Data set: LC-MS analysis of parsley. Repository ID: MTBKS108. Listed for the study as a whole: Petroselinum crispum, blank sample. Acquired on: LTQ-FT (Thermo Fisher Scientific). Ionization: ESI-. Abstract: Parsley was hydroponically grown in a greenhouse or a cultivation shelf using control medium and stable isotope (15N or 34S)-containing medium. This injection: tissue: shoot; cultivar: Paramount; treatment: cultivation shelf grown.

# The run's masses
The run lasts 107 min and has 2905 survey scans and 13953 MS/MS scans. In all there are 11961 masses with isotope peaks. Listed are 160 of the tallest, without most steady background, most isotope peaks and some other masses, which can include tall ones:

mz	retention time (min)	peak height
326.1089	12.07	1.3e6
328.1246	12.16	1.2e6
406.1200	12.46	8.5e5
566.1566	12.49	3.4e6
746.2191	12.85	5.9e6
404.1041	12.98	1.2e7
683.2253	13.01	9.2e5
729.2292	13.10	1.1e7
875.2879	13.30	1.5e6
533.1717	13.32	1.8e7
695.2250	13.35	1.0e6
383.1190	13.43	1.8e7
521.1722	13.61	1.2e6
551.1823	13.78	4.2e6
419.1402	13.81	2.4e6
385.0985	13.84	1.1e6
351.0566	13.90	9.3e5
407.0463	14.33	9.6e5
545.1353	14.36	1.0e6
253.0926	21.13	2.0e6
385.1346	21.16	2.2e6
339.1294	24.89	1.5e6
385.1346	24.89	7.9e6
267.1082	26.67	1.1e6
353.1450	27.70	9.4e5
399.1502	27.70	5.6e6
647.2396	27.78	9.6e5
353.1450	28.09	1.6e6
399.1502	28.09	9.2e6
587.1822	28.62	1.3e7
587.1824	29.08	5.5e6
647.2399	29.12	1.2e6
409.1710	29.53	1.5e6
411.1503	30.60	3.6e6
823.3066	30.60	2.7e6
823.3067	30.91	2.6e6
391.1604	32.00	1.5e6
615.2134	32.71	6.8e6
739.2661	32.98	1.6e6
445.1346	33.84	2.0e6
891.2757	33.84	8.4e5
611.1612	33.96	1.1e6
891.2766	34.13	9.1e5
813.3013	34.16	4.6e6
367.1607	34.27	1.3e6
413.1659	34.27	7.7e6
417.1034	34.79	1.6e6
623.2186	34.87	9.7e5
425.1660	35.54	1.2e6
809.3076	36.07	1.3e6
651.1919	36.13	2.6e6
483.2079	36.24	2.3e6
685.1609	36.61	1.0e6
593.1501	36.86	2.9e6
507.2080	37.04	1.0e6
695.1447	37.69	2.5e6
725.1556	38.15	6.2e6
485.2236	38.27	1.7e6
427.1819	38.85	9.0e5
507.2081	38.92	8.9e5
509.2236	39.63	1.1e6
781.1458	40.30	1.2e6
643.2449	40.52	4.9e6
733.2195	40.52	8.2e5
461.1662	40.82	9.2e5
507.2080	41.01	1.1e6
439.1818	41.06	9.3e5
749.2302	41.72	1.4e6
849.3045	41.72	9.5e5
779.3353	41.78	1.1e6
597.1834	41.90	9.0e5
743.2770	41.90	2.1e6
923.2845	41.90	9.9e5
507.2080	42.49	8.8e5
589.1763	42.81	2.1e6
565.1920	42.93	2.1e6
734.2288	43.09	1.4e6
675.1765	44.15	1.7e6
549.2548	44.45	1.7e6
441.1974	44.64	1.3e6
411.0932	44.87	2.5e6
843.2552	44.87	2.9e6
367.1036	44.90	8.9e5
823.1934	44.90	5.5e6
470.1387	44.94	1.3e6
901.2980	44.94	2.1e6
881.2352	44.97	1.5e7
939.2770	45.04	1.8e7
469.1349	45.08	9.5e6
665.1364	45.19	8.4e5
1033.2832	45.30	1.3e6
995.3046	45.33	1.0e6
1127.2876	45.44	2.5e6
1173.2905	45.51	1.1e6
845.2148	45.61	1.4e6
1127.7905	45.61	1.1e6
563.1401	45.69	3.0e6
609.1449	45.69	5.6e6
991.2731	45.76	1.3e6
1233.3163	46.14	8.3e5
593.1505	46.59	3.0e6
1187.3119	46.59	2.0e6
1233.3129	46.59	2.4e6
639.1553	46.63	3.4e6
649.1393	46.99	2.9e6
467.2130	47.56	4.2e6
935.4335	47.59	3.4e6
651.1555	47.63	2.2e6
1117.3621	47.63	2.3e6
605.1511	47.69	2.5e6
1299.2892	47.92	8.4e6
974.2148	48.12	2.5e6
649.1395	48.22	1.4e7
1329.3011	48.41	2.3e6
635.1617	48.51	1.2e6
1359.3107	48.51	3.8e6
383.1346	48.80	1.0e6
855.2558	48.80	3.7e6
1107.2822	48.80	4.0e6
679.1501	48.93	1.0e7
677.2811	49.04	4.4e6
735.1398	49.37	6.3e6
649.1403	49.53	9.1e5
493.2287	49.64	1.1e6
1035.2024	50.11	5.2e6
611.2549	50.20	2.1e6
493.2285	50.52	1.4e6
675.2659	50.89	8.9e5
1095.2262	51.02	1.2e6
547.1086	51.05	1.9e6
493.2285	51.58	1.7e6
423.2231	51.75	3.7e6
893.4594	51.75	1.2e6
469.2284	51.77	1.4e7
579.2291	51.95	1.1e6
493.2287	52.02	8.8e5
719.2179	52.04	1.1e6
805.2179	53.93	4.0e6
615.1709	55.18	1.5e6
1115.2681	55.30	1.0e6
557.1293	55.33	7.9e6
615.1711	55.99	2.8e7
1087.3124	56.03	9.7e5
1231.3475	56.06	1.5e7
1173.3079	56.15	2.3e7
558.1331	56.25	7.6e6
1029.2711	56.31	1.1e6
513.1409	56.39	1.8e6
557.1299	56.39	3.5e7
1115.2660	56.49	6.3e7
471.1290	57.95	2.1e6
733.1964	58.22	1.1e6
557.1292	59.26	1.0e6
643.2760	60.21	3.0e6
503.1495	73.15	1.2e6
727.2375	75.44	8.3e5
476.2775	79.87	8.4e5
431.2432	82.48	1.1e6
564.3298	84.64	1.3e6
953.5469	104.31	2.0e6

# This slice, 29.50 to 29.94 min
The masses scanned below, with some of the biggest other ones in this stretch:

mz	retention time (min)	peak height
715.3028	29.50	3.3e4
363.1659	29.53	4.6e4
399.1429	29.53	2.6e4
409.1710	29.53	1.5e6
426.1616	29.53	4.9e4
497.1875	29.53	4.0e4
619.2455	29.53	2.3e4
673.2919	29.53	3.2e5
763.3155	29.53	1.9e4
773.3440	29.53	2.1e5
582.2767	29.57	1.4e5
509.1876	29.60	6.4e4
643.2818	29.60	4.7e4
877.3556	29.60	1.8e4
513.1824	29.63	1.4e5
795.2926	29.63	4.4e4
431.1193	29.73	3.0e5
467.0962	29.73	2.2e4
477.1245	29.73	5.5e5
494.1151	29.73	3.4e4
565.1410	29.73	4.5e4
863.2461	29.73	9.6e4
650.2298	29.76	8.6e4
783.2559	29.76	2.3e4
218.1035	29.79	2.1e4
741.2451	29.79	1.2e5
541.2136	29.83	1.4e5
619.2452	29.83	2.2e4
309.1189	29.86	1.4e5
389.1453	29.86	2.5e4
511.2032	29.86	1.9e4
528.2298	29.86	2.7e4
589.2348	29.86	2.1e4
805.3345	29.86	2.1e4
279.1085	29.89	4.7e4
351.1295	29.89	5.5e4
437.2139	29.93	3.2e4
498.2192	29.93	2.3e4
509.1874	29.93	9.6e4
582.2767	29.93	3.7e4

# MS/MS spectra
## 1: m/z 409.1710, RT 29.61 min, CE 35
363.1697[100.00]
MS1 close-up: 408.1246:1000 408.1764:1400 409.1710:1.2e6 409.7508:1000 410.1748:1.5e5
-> Tentative composition C17H29O11-. This scan alone may not settle the call.

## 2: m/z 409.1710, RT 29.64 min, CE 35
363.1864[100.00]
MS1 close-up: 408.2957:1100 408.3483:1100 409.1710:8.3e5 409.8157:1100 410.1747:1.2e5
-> Tentative composition C17H29O11-. This scan alone may not settle the call. Much of the strong signal is not assigned to this ion.

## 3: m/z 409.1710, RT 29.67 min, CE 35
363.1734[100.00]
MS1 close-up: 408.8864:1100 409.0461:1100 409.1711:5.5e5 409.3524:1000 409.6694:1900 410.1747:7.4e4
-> Tentative composition C17H29O11-. This scan alone may not settle the call. Much of the strong signal is not assigned to this ion.

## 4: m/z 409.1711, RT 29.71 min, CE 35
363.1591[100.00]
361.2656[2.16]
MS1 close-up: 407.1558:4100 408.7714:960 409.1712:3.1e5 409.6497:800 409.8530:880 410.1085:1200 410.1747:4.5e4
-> Tentative composition C17H29O11-. Much of the strong signal is not assigned to this ion.

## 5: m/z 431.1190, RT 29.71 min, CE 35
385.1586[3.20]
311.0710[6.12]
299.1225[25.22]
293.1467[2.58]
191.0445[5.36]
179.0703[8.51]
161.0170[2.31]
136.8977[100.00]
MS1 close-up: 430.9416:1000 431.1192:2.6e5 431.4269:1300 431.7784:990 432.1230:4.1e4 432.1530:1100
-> Tentative composition C18H23O12-. Another ion of the same compound would help confirm this. Much of the strong signal is not assigned to this ion.

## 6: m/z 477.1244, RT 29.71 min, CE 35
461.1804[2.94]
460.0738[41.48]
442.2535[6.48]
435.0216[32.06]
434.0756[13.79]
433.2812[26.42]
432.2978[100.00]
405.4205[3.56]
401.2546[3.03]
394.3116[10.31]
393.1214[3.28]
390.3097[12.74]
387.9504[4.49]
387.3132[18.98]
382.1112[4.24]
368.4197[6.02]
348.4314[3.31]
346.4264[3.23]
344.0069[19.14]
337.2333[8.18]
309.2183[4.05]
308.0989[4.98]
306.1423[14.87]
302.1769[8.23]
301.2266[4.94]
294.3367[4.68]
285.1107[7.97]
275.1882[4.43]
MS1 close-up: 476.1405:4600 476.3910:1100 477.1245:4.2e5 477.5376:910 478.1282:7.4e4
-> Appears at about the same time as scan 5, and the two masses fit one molecule, C18H24O12, as [M-H]- there and [M+HCOO]- here. So this ion is probably C19H25O14-.

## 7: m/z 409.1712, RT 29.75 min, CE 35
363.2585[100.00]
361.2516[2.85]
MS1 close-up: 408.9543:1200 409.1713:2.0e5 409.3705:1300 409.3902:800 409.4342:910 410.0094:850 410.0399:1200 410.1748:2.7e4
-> Tentative composition C17H29O11-. This scan alone may not settle the call. Much of the strong signal is not assigned to this ion.

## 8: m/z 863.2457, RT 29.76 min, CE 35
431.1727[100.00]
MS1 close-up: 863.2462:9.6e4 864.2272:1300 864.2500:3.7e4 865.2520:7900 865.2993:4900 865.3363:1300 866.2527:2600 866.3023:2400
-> Ion C36H47O24-, likely [2M-H]- of C18H24O12; structure open. Another ion of the same compound would help confirm this.
Peak formulas, by exact mass: 431.1727 = C23H27O8-

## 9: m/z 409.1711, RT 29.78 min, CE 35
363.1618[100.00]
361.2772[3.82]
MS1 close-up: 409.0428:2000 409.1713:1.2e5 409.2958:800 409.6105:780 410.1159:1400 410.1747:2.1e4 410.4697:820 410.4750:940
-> Tentative composition C17H29O11-. This scan alone may not settle the call.

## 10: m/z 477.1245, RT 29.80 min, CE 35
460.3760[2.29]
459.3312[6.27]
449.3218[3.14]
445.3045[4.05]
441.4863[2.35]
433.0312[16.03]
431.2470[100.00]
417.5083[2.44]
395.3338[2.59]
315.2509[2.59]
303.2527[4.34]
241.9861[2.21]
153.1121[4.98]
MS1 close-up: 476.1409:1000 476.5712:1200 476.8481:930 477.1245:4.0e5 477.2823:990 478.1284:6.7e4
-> Comes out with scan 5, and the two masses fit one molecule, C18H24O12, as [M-H]- there and [M+HCOO]- here. So this ion is probably C19H25O14-.

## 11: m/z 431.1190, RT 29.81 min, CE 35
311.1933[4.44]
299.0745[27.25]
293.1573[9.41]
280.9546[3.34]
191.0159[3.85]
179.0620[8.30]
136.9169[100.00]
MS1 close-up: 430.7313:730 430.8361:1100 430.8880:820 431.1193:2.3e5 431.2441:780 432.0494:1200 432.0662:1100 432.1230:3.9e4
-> Composition C18H23O12-; not identified further. This scan alone may not settle the call. Much of the strong signal is not assigned to this ion.

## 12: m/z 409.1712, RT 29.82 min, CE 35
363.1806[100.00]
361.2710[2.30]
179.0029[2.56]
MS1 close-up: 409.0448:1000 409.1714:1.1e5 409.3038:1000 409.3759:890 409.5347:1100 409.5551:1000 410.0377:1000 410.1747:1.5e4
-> Tentative composition C17H29O11-. This scan alone may not settle the call. Much of the strong signal is not assigned to this ion.

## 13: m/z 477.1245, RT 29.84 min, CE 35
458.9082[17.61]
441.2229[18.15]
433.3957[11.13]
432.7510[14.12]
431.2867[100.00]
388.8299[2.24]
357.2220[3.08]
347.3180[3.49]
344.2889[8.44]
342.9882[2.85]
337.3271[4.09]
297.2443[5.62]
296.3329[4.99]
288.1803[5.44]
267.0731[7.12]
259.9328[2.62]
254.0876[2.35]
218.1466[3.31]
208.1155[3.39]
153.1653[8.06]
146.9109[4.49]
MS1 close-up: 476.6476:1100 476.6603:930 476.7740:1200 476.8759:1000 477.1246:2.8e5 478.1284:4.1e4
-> Appears at about the same time as scan 5, and the two masses fit one molecule, C18H24O12, as [M-H]- there and [M+HCOO]- here. So this ion is probably C19H25O14-.

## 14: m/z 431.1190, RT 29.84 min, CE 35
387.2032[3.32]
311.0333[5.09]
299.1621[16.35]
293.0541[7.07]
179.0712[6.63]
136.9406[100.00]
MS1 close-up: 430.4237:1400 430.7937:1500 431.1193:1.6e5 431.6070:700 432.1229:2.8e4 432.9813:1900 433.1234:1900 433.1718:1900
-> Composition C18H23O12-; not identified further. This scan alone may not settle the call. Much of the strong signal is not assigned to this ion.

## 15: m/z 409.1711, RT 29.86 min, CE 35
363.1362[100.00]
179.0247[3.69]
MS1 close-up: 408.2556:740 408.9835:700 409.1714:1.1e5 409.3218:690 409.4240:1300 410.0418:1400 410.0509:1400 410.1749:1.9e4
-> Tentative composition C17H29O11-. This scan alone may not settle the call. Much of the strong signal is not assigned to this ion.

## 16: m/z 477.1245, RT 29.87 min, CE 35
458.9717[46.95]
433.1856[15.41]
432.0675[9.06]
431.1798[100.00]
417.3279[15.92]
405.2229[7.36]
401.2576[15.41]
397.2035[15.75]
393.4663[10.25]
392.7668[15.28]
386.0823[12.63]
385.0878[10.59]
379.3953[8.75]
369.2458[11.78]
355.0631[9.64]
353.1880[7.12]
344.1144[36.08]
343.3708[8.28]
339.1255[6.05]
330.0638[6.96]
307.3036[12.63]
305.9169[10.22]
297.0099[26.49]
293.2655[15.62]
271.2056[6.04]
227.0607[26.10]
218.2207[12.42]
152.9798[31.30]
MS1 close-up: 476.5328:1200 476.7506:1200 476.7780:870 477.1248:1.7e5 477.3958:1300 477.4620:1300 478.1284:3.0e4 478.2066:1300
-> Comes out with scan 5, and the two masses fit one molecule, C18H24O12, as [M-H]- there and [M+HCOO]- here. So this ion is probably C19H25O14-.

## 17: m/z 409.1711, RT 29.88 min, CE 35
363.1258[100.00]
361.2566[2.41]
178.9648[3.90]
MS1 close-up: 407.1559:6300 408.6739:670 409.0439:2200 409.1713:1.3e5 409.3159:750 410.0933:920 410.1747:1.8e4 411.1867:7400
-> Tentative composition C17H29O11-. This scan alone may not settle the call. Much of the strong signal is not assigned to this ion.

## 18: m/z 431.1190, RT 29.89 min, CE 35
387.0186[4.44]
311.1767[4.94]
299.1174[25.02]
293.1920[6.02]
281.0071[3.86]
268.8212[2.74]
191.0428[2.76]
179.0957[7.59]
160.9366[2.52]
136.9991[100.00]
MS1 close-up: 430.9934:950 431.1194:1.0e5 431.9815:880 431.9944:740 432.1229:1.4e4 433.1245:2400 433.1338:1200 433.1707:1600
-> Composition C18H23O12-; not identified further. This scan alone may not settle the call. Much of the strong signal is not assigned to this ion.

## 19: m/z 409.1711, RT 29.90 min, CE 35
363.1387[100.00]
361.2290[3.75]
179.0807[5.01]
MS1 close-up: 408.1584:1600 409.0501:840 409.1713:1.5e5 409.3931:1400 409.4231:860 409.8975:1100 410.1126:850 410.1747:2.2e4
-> Tentative composition C17H29O11-. This scan alone may not settle the call. Much of the strong signal is not assigned to this ion.

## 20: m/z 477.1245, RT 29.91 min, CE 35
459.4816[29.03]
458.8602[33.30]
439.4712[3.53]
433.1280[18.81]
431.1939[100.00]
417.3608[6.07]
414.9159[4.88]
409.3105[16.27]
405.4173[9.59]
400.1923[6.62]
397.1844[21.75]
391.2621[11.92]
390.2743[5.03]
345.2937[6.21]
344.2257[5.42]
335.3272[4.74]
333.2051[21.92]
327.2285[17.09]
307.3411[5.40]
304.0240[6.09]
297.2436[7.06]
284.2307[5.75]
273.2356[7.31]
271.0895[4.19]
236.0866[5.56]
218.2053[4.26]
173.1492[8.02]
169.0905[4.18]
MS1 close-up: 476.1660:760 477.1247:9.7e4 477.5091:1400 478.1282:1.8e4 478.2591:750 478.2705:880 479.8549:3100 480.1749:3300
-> Comes out with scan 5, and together they fit one molecule, C18H24O12, as [M-H]- there and [M+HCOO]- here. The ion is then C19H25O14-.

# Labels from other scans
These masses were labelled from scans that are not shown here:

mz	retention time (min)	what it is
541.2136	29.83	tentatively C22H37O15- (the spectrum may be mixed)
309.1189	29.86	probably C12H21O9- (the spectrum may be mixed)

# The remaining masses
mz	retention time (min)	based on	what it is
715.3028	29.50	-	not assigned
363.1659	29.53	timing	probably [M-H]- of the molecule that gives 409.1710 (tentatively C16H28O9)
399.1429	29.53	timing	probably [M+Cl]- of the molecule that gives 409.1710 (tentatively C16H28O9)
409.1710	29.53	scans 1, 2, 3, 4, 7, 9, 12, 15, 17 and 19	tentatively C17H29O11-, which with 363.1659, 399.1429 and 426.1616 fits [M+HCOO]- of C16H28O9
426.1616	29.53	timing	probably [M+NO3]- of the molecule that gives 409.1710 (tentatively C16H28O9)
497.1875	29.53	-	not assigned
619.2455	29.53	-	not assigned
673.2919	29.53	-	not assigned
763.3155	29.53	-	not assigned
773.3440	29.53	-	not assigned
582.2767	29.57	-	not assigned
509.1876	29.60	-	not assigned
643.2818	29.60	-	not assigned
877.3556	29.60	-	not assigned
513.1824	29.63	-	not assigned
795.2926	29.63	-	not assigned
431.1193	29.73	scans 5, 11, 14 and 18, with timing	probably [M-H]- of the molecule that gives 477.1245 (tentatively C18H24O12)
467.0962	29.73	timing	probably [M+Cl]- of the molecule that gives 477.1245 (tentatively C18H24O12)
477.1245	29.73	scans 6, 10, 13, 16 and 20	tentatively C19H25O14- (the spectrum may be mixed), which with 431.1193, 467.0962 and 494.1151 fits [M+HCOO]- of C18H24O12
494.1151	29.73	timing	probably [M+NO3]- of the molecule that gives 477.1245 (tentatively C18H24O12)
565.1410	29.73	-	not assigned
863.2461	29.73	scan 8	probably C18H24O12 [2M-H]-
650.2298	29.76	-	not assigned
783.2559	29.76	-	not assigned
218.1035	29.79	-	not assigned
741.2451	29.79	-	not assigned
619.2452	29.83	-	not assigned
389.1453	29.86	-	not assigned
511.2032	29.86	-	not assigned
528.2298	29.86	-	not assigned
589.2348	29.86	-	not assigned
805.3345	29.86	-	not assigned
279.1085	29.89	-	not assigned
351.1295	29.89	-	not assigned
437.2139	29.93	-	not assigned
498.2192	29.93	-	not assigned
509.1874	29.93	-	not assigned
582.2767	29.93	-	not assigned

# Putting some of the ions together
- At 29.53 min, 4 masses probably come from one molecule, C16H28O9: 409.1710 [M+HCOO]-, 363.1659 [M-H]-, 399.1429 [M+Cl]- and 426.1616 [M+NO3]-.
- At 29.73 min, 4 masses probably come from one molecule, C18H24O12: 477.1245 [M+HCOO]-, 431.1193 [M-H]-, 467.0962 [M+Cl]- and 494.1151 [M+NO3]-.